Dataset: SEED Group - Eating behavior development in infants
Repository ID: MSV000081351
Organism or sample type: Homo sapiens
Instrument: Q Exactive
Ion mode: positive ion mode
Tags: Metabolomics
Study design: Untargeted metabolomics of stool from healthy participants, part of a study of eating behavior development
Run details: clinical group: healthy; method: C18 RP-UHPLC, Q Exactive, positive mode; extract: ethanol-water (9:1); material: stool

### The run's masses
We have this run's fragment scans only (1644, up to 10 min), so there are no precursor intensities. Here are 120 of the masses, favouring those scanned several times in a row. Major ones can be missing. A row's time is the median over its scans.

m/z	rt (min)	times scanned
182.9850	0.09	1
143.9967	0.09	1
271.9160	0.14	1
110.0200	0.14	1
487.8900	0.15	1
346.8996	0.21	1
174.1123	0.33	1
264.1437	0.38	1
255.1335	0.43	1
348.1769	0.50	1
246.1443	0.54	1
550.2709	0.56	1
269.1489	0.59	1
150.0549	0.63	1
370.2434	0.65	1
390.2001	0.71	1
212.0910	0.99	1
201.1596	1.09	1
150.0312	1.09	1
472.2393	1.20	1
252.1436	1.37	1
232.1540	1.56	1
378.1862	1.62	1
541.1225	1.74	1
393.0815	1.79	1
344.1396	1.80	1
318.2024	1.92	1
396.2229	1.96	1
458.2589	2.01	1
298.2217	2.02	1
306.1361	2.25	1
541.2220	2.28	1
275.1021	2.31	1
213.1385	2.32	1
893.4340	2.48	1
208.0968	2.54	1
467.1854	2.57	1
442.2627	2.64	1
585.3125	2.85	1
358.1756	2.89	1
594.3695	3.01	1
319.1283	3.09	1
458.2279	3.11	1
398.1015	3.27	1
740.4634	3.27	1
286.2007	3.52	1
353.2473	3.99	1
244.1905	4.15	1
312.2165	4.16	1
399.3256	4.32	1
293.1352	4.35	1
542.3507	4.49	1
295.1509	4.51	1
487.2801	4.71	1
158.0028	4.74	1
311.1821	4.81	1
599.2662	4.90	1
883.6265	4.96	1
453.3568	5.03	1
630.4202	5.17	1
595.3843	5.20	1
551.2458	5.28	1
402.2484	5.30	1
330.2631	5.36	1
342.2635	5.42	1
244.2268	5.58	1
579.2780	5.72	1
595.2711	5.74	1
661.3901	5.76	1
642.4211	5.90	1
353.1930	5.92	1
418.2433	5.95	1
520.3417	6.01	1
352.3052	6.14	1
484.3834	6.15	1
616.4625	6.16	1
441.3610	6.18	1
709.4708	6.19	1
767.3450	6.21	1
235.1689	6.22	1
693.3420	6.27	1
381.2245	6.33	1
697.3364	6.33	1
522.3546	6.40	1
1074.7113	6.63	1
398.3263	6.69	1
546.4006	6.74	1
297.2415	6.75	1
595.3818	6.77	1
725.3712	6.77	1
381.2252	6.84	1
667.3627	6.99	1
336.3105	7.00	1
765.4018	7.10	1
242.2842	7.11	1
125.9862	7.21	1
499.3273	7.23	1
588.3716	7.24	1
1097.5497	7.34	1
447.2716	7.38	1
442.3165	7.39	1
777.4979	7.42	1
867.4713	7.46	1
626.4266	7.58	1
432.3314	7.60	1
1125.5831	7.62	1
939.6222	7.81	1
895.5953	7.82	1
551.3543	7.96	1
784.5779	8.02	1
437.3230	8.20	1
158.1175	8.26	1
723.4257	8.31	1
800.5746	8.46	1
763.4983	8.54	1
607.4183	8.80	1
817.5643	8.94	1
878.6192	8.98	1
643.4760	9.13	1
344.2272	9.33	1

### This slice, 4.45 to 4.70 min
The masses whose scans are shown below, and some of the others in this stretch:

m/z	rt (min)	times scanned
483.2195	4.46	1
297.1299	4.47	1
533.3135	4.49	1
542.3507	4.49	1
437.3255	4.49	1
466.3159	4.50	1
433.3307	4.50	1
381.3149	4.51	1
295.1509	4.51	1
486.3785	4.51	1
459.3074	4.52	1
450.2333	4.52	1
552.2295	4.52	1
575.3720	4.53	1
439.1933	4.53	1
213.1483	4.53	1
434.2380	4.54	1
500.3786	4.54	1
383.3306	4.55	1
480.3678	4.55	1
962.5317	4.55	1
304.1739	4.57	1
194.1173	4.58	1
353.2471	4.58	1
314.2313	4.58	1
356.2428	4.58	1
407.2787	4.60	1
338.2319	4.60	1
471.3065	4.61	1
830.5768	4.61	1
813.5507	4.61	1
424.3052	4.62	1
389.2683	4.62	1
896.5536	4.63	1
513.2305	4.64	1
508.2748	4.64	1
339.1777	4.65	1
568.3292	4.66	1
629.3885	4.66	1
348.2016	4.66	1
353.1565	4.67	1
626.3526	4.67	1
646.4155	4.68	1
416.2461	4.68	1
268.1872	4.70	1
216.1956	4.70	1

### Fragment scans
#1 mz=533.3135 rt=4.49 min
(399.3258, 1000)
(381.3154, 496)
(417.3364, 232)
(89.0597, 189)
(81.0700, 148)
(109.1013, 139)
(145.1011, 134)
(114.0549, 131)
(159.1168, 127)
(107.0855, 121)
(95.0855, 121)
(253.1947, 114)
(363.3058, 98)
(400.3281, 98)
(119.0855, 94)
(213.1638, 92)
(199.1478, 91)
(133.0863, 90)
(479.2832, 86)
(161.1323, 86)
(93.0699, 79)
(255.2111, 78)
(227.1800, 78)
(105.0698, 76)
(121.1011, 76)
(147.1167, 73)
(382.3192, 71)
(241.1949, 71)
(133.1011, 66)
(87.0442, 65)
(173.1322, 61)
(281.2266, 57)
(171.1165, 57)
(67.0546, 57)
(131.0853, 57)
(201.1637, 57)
Ion formula probably C27H49O8S+.

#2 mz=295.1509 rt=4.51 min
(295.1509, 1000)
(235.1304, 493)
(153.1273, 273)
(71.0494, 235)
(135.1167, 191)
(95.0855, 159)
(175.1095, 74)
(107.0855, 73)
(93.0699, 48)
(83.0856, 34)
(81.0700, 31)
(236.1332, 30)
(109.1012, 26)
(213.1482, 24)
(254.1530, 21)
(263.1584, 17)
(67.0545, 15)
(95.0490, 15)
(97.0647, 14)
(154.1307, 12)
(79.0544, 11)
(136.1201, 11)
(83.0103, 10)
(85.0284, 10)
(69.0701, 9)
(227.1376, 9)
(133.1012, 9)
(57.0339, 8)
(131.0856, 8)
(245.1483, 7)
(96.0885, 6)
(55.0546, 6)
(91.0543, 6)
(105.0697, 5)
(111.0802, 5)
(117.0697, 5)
C14H24NaO5+; most likely C14H24O5 as [M+Na]+. No structure assigned. This scan alone may not settle the call. Confidence 0.83.
Assigned peaks: m/z 295.1509 C14H24NaO5+ precursor; m/z 235.1304 C12H20NaO3+ loss of C2H4O2; m/z 213.1482 C12H21O3+ loss of C2H3NaO2; m/z 175.1095 C10H16NaO+; m/z 153.1273 C10H17O+; m/z 135.1167 C10H15+; m/z 109.1012 C8H13+; m/z 107.0855 C8H11+; m/z 95.0855 C7H11+; m/z 93.0699 C7H9+; m/z 83.0856 C6H11+; m/z 81.0700 C6H9+; m/z 71.0494 C4H7O+

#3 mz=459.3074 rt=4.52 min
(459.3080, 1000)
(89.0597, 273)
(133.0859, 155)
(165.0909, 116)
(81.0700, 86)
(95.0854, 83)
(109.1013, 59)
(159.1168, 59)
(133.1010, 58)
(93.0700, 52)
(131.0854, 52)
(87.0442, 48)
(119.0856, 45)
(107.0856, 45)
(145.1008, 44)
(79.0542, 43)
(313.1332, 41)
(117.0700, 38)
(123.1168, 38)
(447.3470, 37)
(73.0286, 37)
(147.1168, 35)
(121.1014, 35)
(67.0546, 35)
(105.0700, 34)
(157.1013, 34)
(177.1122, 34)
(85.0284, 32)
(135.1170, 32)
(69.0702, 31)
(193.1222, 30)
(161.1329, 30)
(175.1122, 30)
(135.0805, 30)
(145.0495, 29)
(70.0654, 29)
Small ions: 161.1329 C12H17+, 159.1168 C12H15+, 157.1013 C12H13+, 147.1168 C11H15+, 145.1008 C11H13+, 135.1170 C10H15+, 135.0805 C9H11O+, 131.0854 C10H11+, 123.1168 C9H15+, 121.1014 C9H13+, 119.0856 C9H11+, 117.0700 C9H9+, 109.1013 C8H13+, 107.0856 C8H11+, 105.0700 C8H9+, 95.0854 C7H11+, 93.0700 C7H9+, 89.0597 C4H9O2+, 87.0442 C4H7O2+, 85.0284 C4H5O2+, 81.0700 C6H9+, 79.0542 C6H7+, 73.0286 C3H5O2+, 70.0654 C4H8N+, 69.0702 C5H9+, 67.0546 C5H7+.

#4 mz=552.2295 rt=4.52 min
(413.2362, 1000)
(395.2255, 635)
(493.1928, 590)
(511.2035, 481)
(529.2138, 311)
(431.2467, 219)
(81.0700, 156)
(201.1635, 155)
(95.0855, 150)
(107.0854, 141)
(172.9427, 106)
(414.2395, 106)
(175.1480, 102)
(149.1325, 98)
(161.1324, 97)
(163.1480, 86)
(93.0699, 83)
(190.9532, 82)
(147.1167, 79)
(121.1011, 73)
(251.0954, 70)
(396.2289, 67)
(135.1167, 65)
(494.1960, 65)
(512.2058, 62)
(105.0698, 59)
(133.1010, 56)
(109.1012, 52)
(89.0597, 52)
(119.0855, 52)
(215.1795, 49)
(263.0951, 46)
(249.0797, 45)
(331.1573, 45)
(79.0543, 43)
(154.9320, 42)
Small ions: 163.1480 C12H19+, 161.1324 C12H17+, 149.1325 C11H17+, 147.1167 C11H15+, 135.1167 C10H15+, 121.1011 C9H13+, 119.0855 C9H11+, 109.1012 C8H13+, 107.0854 C8H11+, 105.0698 C8H9+, 95.0855 C7H11+, 93.0699 C7H9+, 89.0597 C4H9O2+, 81.0700 C6H9+.

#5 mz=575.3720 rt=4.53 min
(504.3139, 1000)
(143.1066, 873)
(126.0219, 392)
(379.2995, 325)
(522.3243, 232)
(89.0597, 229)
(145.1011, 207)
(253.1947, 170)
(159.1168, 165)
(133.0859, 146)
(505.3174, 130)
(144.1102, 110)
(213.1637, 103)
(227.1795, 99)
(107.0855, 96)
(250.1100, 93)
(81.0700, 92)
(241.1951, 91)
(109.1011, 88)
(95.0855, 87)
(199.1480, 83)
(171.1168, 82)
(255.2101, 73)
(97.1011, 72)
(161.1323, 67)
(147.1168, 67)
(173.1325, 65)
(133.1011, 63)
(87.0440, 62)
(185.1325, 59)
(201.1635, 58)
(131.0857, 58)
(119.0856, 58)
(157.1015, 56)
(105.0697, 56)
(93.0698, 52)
Tentatively CC(CCCC(C)C1CCC2C3C(O)CC4CC(O)CCC4(C)C3CC(O)C12C)C(=O)NCCS(=O)(=O)O or a related isomer (C29H51NO7S, [M+NH4]+). Confidence 0.52. Likely class: Steroids and steroid derivatives.
Assigned peaks: m/z 522.3243 C29H48NO5S+ loss of 2 H2O + NH3; m/z 504.3139 C29H46NO4S+; m/z 255.2101 C19H27+; m/z 253.1947 C19H25+; m/z 241.1951 C18H25+; m/z 227.1795 C17H23+; m/z 213.1637 C16H21+; m/z 201.1635 C15H21+; m/z 199.1480 C15H19+; m/z 185.1325 C14H17+; m/z 173.1325 C13H17+; m/z 171.1168 C13H15+; m/z 161.1323 C12H17+; m/z 159.1168 C12H15+; m/z 157.1015 C12H13+; m/z 147.1168 C11H15+; m/z 145.1011 C11H13+; m/z 143.1066 C8H15O2+; m/z 131.0857 C10H11+; m/z 126.0219 C2H8NO3S+; m/z 119.0856 C9H11+; m/z 109.1011 C8H13+; m/z 107.0855 C8H11+; m/z 105.0697 C8H9+; m/z 97.1011 C7H13+; m/z 95.0855 C7H11+; m/z 93.0698 C7H9+; m/z 87.0440 C4H7O2+; m/z 81.0700 C6H9+
Structure candidates for C29H51NO7S [M+NH4]+, most likely first: CC(CCCC(C)C1CCC2C3C(O)CC4CC(O)CCC4(C)C3CC(O)C12C)C(=O)NCCS(=O)(=O)O, p=0.22; CC(CCCC(C)C1CCC2C3C(O)CC4CC(O)CC(O)C4(C)C3CCC12C)C(=O)NCCS(=O)(=O)O, p=0.04; not listed, p=0.74

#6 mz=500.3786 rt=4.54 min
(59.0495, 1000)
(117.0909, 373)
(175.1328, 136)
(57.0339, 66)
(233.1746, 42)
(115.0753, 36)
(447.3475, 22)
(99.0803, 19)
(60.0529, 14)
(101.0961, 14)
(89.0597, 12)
Likely PPG (8), CC(O)COC(C)COC(C)COC(C)COC(C)COC(C)COC(C)COC(C)CO (C24H50O9, [M+NH4]+). Confidence 0.72. Likely class: Organooxygen compounds.
Assigned peaks: m/z 233.1746 C12H25O4+; m/z 175.1328 C9H19O3+; m/z 117.0909 C6H13O2+; m/z 59.0495 C3H7O+; m/z 57.0339 C3H5O+
Structure candidates for C24H50O9 [M+NH4]+, most likely first: PPG (8), CC(O)COC(C)COC(C)COC(C)COC(C)COC(C)COC(C)COC(C)CO, p=0.72; CC(O)COC(C)COC(C)COC(C)COCC(C)OCC(C)OCC(C)OCC(C)O, p=0.06; not listed, p=0.22

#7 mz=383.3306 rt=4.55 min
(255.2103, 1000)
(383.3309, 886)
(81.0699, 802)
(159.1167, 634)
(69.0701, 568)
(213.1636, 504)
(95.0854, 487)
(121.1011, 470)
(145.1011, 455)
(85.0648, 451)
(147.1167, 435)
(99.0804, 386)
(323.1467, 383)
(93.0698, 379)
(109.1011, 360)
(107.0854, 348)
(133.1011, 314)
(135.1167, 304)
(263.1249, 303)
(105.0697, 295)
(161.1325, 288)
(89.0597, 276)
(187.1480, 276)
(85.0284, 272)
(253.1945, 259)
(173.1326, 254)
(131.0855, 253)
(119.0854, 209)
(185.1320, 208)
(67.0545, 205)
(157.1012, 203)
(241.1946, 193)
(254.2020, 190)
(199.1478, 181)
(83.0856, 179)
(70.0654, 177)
Small ions: 173.1326 C13H17+, 161.1325 C12H17+, 159.1167 C12H15+, 157.1012 C12H13+, 147.1167 C11H15+, 145.1011 C11H13+, 135.1167 C10H15+, 131.0855 C10H11+, 121.1011 C9H13+, 119.0854 C9H11+, 109.1011 C8H13+, 107.0854 C8H11+, 105.0697 C8H9+, 99.0804 C6H11O+, 95.0854 C7H11+, 93.0698 C7H9+, 89.0597 C4H9O2+, 85.0648 C5H9O+, 85.0284 C4H5O2+, 83.0856 C6H11+, 81.0699 C6H9+, 70.0654 C4H8N+, 69.0701 C5H9+, 67.0545 C5H7+.

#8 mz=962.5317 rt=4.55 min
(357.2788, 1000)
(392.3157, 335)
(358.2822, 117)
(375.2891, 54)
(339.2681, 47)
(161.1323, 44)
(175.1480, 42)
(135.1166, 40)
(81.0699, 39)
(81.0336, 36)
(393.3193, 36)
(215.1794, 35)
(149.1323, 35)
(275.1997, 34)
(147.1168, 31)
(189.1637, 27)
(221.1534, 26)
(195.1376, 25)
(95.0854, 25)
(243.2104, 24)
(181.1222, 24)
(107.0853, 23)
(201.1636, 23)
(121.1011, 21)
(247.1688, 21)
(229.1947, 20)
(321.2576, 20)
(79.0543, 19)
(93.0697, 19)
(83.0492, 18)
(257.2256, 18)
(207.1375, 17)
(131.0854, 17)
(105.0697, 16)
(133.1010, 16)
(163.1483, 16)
Tentatively CC(CCC(=O)O)C1CCC2C3CCC4CC(OS(=O)(=O)O)CCC4(C)C3CC(O)C12C or a related isomer (C24H40O7S, [2M+NH4]+). Another ion of the same compound would help confirm this. Confidence 0.60.
Assigned peaks: m/z 392.3157 C24H42NO3+; m/z 375.2891 C24H39O3+; m/z 357.2788 C24H37O2+; m/z 339.2681 C24H35O+; m/z 175.1480 C13H19+; m/z 161.1323 C12H17+; m/z 135.1166 C10H15+

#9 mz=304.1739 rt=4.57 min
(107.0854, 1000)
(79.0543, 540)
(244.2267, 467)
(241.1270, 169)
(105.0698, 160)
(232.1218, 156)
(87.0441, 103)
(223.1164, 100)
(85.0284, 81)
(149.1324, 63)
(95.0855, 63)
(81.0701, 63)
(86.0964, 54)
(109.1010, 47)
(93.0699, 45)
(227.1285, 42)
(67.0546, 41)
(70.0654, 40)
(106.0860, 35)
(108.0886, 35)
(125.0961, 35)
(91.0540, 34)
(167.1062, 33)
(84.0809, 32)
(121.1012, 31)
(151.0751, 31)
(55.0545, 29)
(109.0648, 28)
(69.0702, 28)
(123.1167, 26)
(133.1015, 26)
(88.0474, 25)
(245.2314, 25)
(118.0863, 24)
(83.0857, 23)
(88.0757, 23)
C14H26NO6+; most likely C14H22O6 as [M+NH4]+. No structure assigned. Confidence 0.82.
Assigned peaks: m/z 227.1285 C12H19O4+ loss of C2H7NO2; m/z 149.1324 C11H17+; m/z 109.1010 C8H13+; m/z 107.0854 C8H11+; m/z 105.0698 C8H9+; m/z 95.0855 C7H11+; m/z 93.0699 C7H9+; m/z 87.0441 C4H7O2+; m/z 85.0284 C4H5O2+; m/z 81.0701 C6H9+; m/z 79.0543 C6H7+; m/z 67.0546 C5H7+

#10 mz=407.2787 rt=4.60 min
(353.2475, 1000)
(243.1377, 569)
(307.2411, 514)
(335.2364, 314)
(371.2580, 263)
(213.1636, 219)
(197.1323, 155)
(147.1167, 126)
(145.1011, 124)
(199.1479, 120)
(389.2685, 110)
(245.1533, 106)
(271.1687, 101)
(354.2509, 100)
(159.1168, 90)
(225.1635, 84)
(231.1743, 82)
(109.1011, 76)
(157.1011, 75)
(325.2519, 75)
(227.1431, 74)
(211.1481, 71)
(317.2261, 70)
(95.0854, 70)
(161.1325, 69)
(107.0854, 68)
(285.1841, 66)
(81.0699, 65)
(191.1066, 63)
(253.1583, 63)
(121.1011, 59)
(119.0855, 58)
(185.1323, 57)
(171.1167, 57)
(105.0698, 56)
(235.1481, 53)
C24H38O5, seen as [M+H]+. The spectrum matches 3-alpha-7-beta-12-keto, CC(CCC(=O)O)C1CCC2C3C(O)CC4CC(O)CCC4(C)C3CC(=O)C12C (MSI level 2).
Assigned peaks: m/z 389.2685 C24H37O4+ loss of H2O; m/z 371.2580 C24H35O3+ loss of 2 H2O; m/z 353.2475 C24H33O2+ loss of 3 H2O; m/z 335.2364 C24H31O+; m/z 325.2519 C23H33O+; m/z 317.2261 C24H29+; m/z 307.2411 C23H31+; m/z 245.1533 C16H21O2+; m/z 231.1743 C16H23O+; m/z 213.1636 C16H21+; m/z 211.1481 C16H19+; m/z 199.1479 C15H19+; m/z 197.1323 C15H17+; m/z 191.1066 C12H15O2+; m/z 185.1323 C14H17+; m/z 171.1167 C13H15+; m/z 161.1325 C12H17+; m/z 159.1168 C12H15+; m/z 157.1011 C12H13+; m/z 147.1167 C11H15+; m/z 145.1011 C11H13+; m/z 121.1011 C9H13+; m/z 119.0855 C9H11+; m/z 109.1011 C8H13+; m/z 107.0854 C8H11+; m/z 105.0698 C8H9+; m/z 95.0854 C7H11+; m/z 81.0699 C6H9+

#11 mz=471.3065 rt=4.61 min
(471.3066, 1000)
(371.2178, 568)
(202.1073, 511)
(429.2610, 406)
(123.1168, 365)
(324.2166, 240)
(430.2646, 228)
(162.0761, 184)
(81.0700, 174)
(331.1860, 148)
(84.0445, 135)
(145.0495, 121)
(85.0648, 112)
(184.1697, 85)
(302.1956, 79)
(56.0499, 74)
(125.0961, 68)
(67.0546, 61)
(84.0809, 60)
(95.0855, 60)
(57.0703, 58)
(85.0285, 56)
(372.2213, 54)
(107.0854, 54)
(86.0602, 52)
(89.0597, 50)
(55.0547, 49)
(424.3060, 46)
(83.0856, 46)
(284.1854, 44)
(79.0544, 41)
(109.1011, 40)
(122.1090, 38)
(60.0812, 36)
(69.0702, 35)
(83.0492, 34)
Ion formula probably C24H43N2O7+. This scan alone may not settle the call. Confidence 0.75.
Assigned peaks: m/z 471.3066 C24H43N2O7+ precursor; m/z 429.2610 C21H37N2O7+ loss of C3H6; m/z 371.2178 C18H31N2O6+; m/z 331.1860 C15H27N2O6+; m/z 324.2166 C18H30NO4+; m/z 302.1956 C15H28NO5+; m/z 284.1854 C15H26NO4+; m/z 202.1073 C9H16NO4+; m/z 184.1697 C11H22NO+; m/z 162.0761 C6H12NO4+; m/z 145.0495 C6H9O4+; m/z 125.0961 C8H13O+; m/z 123.1168 C9H15+; m/z 109.1011 C8H13+; m/z 107.0854 C8H11+; m/z 95.0855 C7H11+; m/z 86.0602 C4H8NO+; m/z 85.0648 C5H9O+; m/z 85.0285 C4H5O2+; m/z 84.0809 C5H10N+; m/z 84.0445 C4H6NO+; m/z 83.0856 C6H11+; m/z 83.0492 C5H7O+; m/z 81.0700 C6H9+; m/z 79.0544 C6H7+; m/z 69.0702 C5H9+; m/z 67.0546 C5H7+; m/z 60.0812 C3H10N+; m/z 57.0703 C4H9+; m/z 56.0499 C3H6N+; m/z 55.0547 C4H7+

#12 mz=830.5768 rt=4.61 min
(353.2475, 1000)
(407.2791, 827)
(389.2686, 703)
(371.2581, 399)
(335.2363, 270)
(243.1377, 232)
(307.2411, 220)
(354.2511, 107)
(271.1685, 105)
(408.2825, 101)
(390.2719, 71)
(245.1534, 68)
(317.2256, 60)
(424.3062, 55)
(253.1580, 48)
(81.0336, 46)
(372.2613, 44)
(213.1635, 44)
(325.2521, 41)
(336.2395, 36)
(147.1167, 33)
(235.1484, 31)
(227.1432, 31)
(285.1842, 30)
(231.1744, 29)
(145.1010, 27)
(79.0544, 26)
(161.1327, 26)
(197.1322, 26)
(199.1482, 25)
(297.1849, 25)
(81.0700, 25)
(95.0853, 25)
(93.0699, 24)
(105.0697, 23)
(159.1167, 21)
Elutes with scan 10, and the two masses fit one molecule, C24H38O5, as [M+H]+ there and [2M+NH4]+ here. Without that clue: Tentatively CC(CCC(=O)O)C1CCC2C3C(O)C(=O)C4CC(O)CCC4(C)C3CCC12C or a related isomer (C24H38O5, [2M+NH4]+). Confidence 0.51. Likely class: Steroids and steroid derivatives. Another ion of the same compound would help confirm this.
Assigned peaks: m/z 424.3062 C24H42NO5+; m/z 407.2791 C24H39O5+; m/z 389.2686 C24H37O4+; m/z 371.2581 C24H35O3+; m/z 353.2475 C24H33O2+; m/z 335.2363 C24H31O+; m/z 325.2521 C23H33O+; m/z 317.2256 C24H29+; m/z 307.2411 C23H31+; m/z 271.1685 C18H23O2+; m/z 253.1580 C18H21O+; m/z 245.1534 C16H21O2+; m/z 243.1377 C16H19O2+; m/z 213.1635 C16H21+; m/z 81.0336 C5H5O+

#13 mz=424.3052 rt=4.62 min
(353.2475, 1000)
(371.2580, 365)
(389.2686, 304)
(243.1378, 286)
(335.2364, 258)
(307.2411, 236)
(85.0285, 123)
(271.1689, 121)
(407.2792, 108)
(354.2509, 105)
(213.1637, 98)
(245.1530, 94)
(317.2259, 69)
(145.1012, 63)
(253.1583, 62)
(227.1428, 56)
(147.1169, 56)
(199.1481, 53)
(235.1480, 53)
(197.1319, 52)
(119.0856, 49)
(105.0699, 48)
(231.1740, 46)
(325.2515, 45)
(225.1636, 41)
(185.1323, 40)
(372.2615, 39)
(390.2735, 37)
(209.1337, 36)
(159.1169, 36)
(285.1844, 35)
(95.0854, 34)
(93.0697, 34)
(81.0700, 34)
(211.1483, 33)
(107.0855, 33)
Comes out with scan 10, and together they fit one molecule, C24H38O5, as [M+H]+ there and [M+NH4]+ here. Tentatively 3-alpha-7-beta-12-keto, CC(CCC(=O)O)C1CCC2C3C(O)CC4CC(O)CCC4(C)C3CC(=O)C12C (C24H38O5, [M+NH4]+). Confidence 0.56.
Assigned peaks: m/z 407.2792 C24H39O5+ loss of NH3; m/z 389.2686 C24H37O4+ loss of H2O + NH3; m/z 371.2580 C24H35O3+ loss of 2 H2O + NH3; m/z 353.2475 C24H33O2+; m/z 335.2364 C24H31O+; m/z 325.2515 C23H33O+; m/z 307.2411 C23H31+; m/z 231.1740 C16H23O+; m/z 227.1428 C16H19O+; m/z 225.1636 C17H21+; m/z 213.1637 C16H21+; m/z 199.1481 C15H19+; m/z 197.1319 C15H17+; m/z 147.1169 C11H15+; m/z 145.1012 C11H13+; m/z 119.0856 C9H11+; m/z 105.0699 C8H9+; m/z 85.0285 C4H5O2+
Structure candidates for C24H38O5 [M+NH4]+, most likely first: 3-alpha-7-beta-12-keto, CC(CCC(=O)O)C1CCC2C3C(O)CC4CC(O)CCC4(C)C3CC(=O)C12C, p=0.56; not listed, p=0.44

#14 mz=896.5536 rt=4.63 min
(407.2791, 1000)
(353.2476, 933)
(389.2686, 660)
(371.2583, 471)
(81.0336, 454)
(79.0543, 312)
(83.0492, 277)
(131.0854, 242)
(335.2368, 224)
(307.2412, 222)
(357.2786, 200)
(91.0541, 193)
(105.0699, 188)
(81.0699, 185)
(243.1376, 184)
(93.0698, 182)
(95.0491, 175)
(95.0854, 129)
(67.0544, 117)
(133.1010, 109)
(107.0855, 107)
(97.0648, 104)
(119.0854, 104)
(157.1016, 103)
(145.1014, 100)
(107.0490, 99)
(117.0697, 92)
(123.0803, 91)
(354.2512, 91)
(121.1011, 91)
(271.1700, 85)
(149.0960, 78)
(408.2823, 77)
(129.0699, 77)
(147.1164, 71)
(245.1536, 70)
Small ions: 157.1016 C12H13+, 149.0960 C10H13O+, 147.1164 C11H15+, 145.1014 C11H13+, 131.0854 C10H11+, 129.0699 C10H9+, 123.0803 C8H11O+, 121.1011 C9H13+, 119.0854 C9H11+, 117.0697 C9H9+, 107.0855 C8H11+, 107.0490 C7H7O+, 105.0699 C8H9+, 97.0648 C6H9O+, 95.0854 C7H11+, 95.0491 C6H7O+, 93.0698 C7H9+, 91.0541 C7H7+, 83.0492 C5H7O+, 81.0699 C6H9+, 81.0336 C5H5O+, 79.0543 C6H7+, 67.0544 C5H7+.

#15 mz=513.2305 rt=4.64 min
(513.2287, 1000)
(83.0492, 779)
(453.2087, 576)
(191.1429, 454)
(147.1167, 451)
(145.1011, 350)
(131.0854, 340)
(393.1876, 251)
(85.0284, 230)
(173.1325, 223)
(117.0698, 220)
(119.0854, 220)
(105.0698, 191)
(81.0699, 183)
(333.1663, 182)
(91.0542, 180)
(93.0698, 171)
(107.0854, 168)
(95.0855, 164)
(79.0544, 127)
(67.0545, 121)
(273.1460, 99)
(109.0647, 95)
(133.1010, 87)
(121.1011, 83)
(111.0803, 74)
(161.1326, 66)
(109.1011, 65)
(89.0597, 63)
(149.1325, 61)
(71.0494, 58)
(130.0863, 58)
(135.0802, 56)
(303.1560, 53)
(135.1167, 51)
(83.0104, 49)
C23H38NaO11+; most likely C23H38O11 as [M+Na]+. No structure assigned. Another ion of the same compound would help confirm this. Confidence 0.84.
Assigned peaks: m/z 513.2287 C23H38NaO11+ precursor; m/z 453.2087 C21H34NaO9+ loss of C2H4O2; m/z 393.1876 C19H30NaO7+; m/z 333.1663 C17H26NaO5+; m/z 303.1560 C16H24NaO4+; m/z 273.1460 C15H22NaO3+; m/z 191.1429 C13H19O+; m/z 173.1325 C13H17+; m/z 161.1326 C12H17+; m/z 149.1325 C11H17+; m/z 147.1167 C11H15+; m/z 145.1011 C11H13+; m/z 135.1167 C10H15+; m/z 135.0802 C9H11O+; m/z 131.0854 C10H11+; m/z 121.1011 C9H13+; m/z 119.0854 C9H11+; m/z 117.0698 C9H9+; m/z 111.0803 C7H11O+; m/z 109.1011 C8H13+; m/z 109.0647 C7H9O+; m/z 107.0854 C8H11+; m/z 105.0698 C8H9+; m/z 95.0855 C7H11+; m/z 93.0698 C7H9+; m/z 91.0542 C7H7+; m/z 89.0597 C4H9O2+; m/z 85.0284 C4H5O2+; m/z 83.0492 C5H7O+; m/z 83.0104 C2H4NaO2+; m/z 81.0699 C6H9+; m/z 79.0544 C6H7+; m/z 71.0494 C4H7O+; m/z 67.0545 C5H7+

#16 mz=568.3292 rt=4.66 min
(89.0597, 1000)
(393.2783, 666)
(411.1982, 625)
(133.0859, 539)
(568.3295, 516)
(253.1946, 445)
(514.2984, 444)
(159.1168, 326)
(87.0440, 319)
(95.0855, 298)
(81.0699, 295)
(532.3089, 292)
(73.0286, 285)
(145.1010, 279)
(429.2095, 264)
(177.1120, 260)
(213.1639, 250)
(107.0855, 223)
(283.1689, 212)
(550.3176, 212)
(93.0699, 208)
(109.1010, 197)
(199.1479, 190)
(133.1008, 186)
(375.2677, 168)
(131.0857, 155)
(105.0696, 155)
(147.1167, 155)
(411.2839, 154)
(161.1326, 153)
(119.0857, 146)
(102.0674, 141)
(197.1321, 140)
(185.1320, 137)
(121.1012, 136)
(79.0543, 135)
Ion formula probably C30H50NO7S+. This scan alone may not settle the call. Confidence 0.88.
Assigned peaks: m/z 568.3295 C30H50NO7S+ precursor; m/z 550.3176 C30H48NO6S+ loss of H2O; m/z 532.3089 C30H46NO5S+ loss of 2 H2O; m/z 514.2984 C30H44NO4S+ loss of 3 H2O; m/z 393.2783 C27H37O2+; m/z 375.2677 C27H35O+; m/z 283.1689 C19H23O2+; m/z 253.1946 C19H25+; m/z 213.1639 C16H21+; m/z 199.1479 C15H19+; m/z 197.1321 C15H17+; m/z 185.1320 C14H17+; m/z 161.1326 C12H17+; m/z 159.1168 C12H15+; m/z 147.1167 C11H15+; m/z 145.1010 C11H13+; m/z 131.0857 C10H11+; m/z 121.1012 C9H13+; m/z 119.0857 C9H11+; m/z 109.1010 C8H13+; m/z 107.0855 C8H11+; m/z 105.0696 C8H9+; m/z 95.0855 C7H11+; m/z 93.0699 C7H9+; m/z 87.0440 C4H7O2+; m/z 81.0699 C6H9+; m/z 79.0543 C6H7+; m/z 73.0286 C3H5O2+

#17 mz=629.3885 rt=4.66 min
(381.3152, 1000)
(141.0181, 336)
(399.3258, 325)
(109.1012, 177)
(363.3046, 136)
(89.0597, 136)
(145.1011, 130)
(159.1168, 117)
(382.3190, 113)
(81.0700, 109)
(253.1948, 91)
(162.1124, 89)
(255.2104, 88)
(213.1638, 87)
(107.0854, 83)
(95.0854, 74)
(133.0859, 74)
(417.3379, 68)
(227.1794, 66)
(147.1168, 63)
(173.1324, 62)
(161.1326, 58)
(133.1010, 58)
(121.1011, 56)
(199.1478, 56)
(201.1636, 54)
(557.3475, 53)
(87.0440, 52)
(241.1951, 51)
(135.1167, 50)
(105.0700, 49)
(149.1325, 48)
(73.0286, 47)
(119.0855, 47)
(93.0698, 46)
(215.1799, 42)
C33H57O11+; most likely C33H56O11 as [M+H]+. No structure assigned. Confidence 0.99.
Assigned peaks: m/z 557.3475 C33H49O7+; m/z 417.3379 C27H45O3+; m/z 399.3258 C27H43O2+; m/z 255.2104 C19H27+; m/z 253.1948 C19H25+; m/z 241.1951 C18H25+; m/z 227.1794 C17H23+; m/z 215.1799 C16H23+; m/z 213.1638 C16H21+; m/z 201.1636 C15H21+; m/z 199.1478 C15H19+; m/z 173.1324 C13H17+; m/z 161.1326 C12H17+; m/z 159.1168 C12H15+; m/z 149.1325 C11H17+; m/z 147.1168 C11H15+; m/z 145.1011 C11H13+; m/z 141.0181 C6H5O4+; m/z 135.1167 C10H15+; m/z 121.1011 C9H13+; m/z 119.0855 C9H11+; m/z 109.1012 C8H13+; m/z 107.0854 C8H11+; m/z 105.0700 C8H9+; m/z 95.0854 C7H11+; m/z 93.0698 C7H9+; m/z 89.0597 C4H9O2+; m/z 87.0440 C4H7O2+; m/z 81.0700 C6H9+; m/z 73.0286 C3H5O2+

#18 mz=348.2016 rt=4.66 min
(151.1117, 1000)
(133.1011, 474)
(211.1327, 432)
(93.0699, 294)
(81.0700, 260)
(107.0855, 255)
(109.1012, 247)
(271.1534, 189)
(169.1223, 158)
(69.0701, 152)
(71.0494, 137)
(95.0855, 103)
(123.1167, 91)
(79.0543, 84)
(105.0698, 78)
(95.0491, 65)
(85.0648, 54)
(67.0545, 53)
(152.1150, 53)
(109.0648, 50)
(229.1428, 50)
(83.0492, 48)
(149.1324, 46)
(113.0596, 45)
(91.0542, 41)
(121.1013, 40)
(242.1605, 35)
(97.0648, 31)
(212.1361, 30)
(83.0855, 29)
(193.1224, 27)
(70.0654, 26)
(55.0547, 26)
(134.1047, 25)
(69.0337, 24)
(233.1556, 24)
C16H30NO7+; most likely C16H26O7 as [M+NH4]+. No structure assigned. Confidence 0.97.
Assigned peaks: m/z 271.1534 C14H23O5+ loss of C2H7NO2; m/z 229.1428 C12H21O4+; m/z 211.1327 C12H19O3+; m/z 169.1223 C10H17O2+; m/z 151.1117 C10H15O+; m/z 149.1324 C11H17+; m/z 123.1167 C9H15+; m/z 113.0596 C6H9O2+; m/z 109.1012 C8H13+; m/z 109.0648 C7H9O+; m/z 107.0855 C8H11+; m/z 105.0698 C8H9+; m/z 95.0855 C7H11+; m/z 95.0491 C6H7O+; m/z 93.0699 C7H9+; m/z 91.0542 C7H7+; m/z 85.0648 C5H9O+; m/z 83.0492 C5H7O+; m/z 81.0700 C6H9+; m/z 79.0543 C6H7+; m/z 71.0494 C4H7O+; m/z 69.0701 C5H9+; m/z 67.0545 C5H7+

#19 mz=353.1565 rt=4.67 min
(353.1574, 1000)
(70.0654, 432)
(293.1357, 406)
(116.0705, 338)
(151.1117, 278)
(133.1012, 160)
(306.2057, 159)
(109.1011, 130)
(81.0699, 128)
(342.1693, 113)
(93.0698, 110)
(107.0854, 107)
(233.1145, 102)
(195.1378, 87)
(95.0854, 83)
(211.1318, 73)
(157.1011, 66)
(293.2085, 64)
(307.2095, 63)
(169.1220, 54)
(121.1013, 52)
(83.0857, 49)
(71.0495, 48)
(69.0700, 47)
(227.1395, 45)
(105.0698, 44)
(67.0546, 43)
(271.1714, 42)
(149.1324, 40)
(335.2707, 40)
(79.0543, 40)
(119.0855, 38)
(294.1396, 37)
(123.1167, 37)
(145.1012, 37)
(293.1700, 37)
Appears at about the same time as scan 18, and together they fit one molecule, C16H26O7, as [M+NH4]+ there and [M+Na]+ here. Going by this scan only: Mass differences fit C2H4O2 to 293.1357. Small ions: 169.1220 C10H17O2+, 157.1011 C12H13+, 151.1117 C10H15O+, 149.1324 C11H17+, 145.1012 C11H13+, 123.1167 C9H15+, 121.1013 C9H13+, 119.0855 C9H11+, 116.0705 C5H10NO2+, 109.1011 C8H13+, 107.0854 C8H11+, 105.0698 C8H9+, 95.0854 C7H11+, 93.0698 C7H9+, 83.0857 C6H11+, 81.0699 C6H9+, 79.0543 C6H7+, 71.0495 C4H7O+, 70.0654 C4H8N+, 69.0700 C5H9+, 67.0546 C5H7+.

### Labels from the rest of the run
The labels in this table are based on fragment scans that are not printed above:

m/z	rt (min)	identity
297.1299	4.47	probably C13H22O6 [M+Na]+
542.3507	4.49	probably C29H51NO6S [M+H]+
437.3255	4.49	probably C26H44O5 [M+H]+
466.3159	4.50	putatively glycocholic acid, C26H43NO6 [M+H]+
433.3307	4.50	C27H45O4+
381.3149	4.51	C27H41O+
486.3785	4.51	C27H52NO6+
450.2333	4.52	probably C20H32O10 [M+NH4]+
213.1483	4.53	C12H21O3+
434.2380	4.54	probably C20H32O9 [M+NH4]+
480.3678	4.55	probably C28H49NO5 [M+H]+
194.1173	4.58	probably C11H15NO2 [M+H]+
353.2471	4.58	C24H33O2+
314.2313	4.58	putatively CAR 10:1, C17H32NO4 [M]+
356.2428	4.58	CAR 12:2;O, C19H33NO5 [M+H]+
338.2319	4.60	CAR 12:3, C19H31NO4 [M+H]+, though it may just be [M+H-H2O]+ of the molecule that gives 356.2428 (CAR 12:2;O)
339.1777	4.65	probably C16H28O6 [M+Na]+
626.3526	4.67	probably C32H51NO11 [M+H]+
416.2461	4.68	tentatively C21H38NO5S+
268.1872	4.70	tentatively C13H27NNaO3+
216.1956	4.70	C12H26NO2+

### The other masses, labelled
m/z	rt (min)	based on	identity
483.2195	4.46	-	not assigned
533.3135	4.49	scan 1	tentatively C27H49O8S+
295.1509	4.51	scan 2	probably C14H24O5 [M+Na]+
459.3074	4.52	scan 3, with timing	probably [M+Na]+ of the molecule that gives 437.3255 (C26H44O5)
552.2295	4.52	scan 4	not assigned
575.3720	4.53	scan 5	tentatively CC(CCCC(C)C1CCC2C3C(O)CC4CC(O)CCC4(C)C3CC(O)C12C)C(=O)NCCS(=O)(=O)O or an isomer, C29H51NO7S [M+NH4]+
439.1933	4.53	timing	probably [M+Na]+ of the molecule that gives 434.2380 (C20H32O9)
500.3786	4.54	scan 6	likely PPG (8), C24H50O9 [M+NH4]+, usually a lab contaminant
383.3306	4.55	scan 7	not assigned
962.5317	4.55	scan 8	tentatively CC(CCC(=O)O)C1CCC2C3CCC4CC(OS(=O)(=O)O)CCC4(C)C3CC(O)C12C or an isomer, C24H40O7S [2M+NH4]+
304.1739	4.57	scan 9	probably C14H22O6 [M+NH4]+
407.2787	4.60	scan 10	putatively 3-alpha-7-beta-12-keto, C24H38O5 [M+H]+
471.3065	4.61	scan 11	tentatively C24H43N2O7+
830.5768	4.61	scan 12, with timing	tentatively CC(CCC(=O)O)C1CCC2C3C(O)C(=O)C4CC(O)CCC4(C)C3CCC12C or an isomer, C24H38O5 [2M+NH4]+, though it may just be [2M+NH4]+ of the molecule that gives 407.2787 (putatively 3-alpha-7-beta-12-keto)
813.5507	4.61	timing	probably [2M+H]+ of the molecule that gives 407.2787 (putatively 3-alpha-7-beta-12-keto)
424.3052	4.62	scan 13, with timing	probably [M+NH4]+ of the molecule that gives 407.2787 (putatively 3-alpha-7-beta-12-keto)
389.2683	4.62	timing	probably [M+H-H2O]+ of the molecule that gives 407.2787 (putatively 3-alpha-7-beta-12-keto)
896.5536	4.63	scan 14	not assigned
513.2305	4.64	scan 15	probably C23H38O11 [M+Na]+
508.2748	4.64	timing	probably [M+NH4]+ of the molecule that gives 513.2305 (C23H38O11)
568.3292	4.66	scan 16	tentatively C30H50NO7S+
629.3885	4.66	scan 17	probably C33H56O11 [M+H]+
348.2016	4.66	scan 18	probably C16H26O7 [M+NH4]+
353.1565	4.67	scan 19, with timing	probably [M+Na]+ of the molecule that gives 348.2016 (C16H26O7)
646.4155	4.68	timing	probably [M+NH4]+ of the molecule that gives 629.3885 (C33H56O11)

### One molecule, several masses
- At 4.49 min, 2 masses probably come from one molecule, C26H44O5: 437.3255 [M+H]+ and 459.3074 [M+Na]+.
- At 4.54 min, 2 masses probably come from one molecule, C20H32O9: 434.2380 [M+NH4]+ and 439.1933 [M+Na]+.
- At 4.60 min, 4 masses probably come from one molecule, putatively 3-alpha-7-beta-12-keto (C24H38O5): 407.2787 [M+H]+, 424.3052 [M+NH4]+, 389.2683 [M+H-H2O]+ and 813.5507 [2M+H]+.
- At 4.64 min, 2 masses probably come from one molecule, C23H38O11: 513.2305 [M+Na]+ and 508.2748 [M+NH4]+.
- At 4.66 min, 2 masses probably come from one molecule, C33H56O11: 629.3885 [M+H]+ and 646.4155 [M+NH4]+.
- At 4.66 min, 2 masses probably come from one molecule, C16H26O7: 348.2016 [M+NH4]+ and 353.1565 [M+Na]+.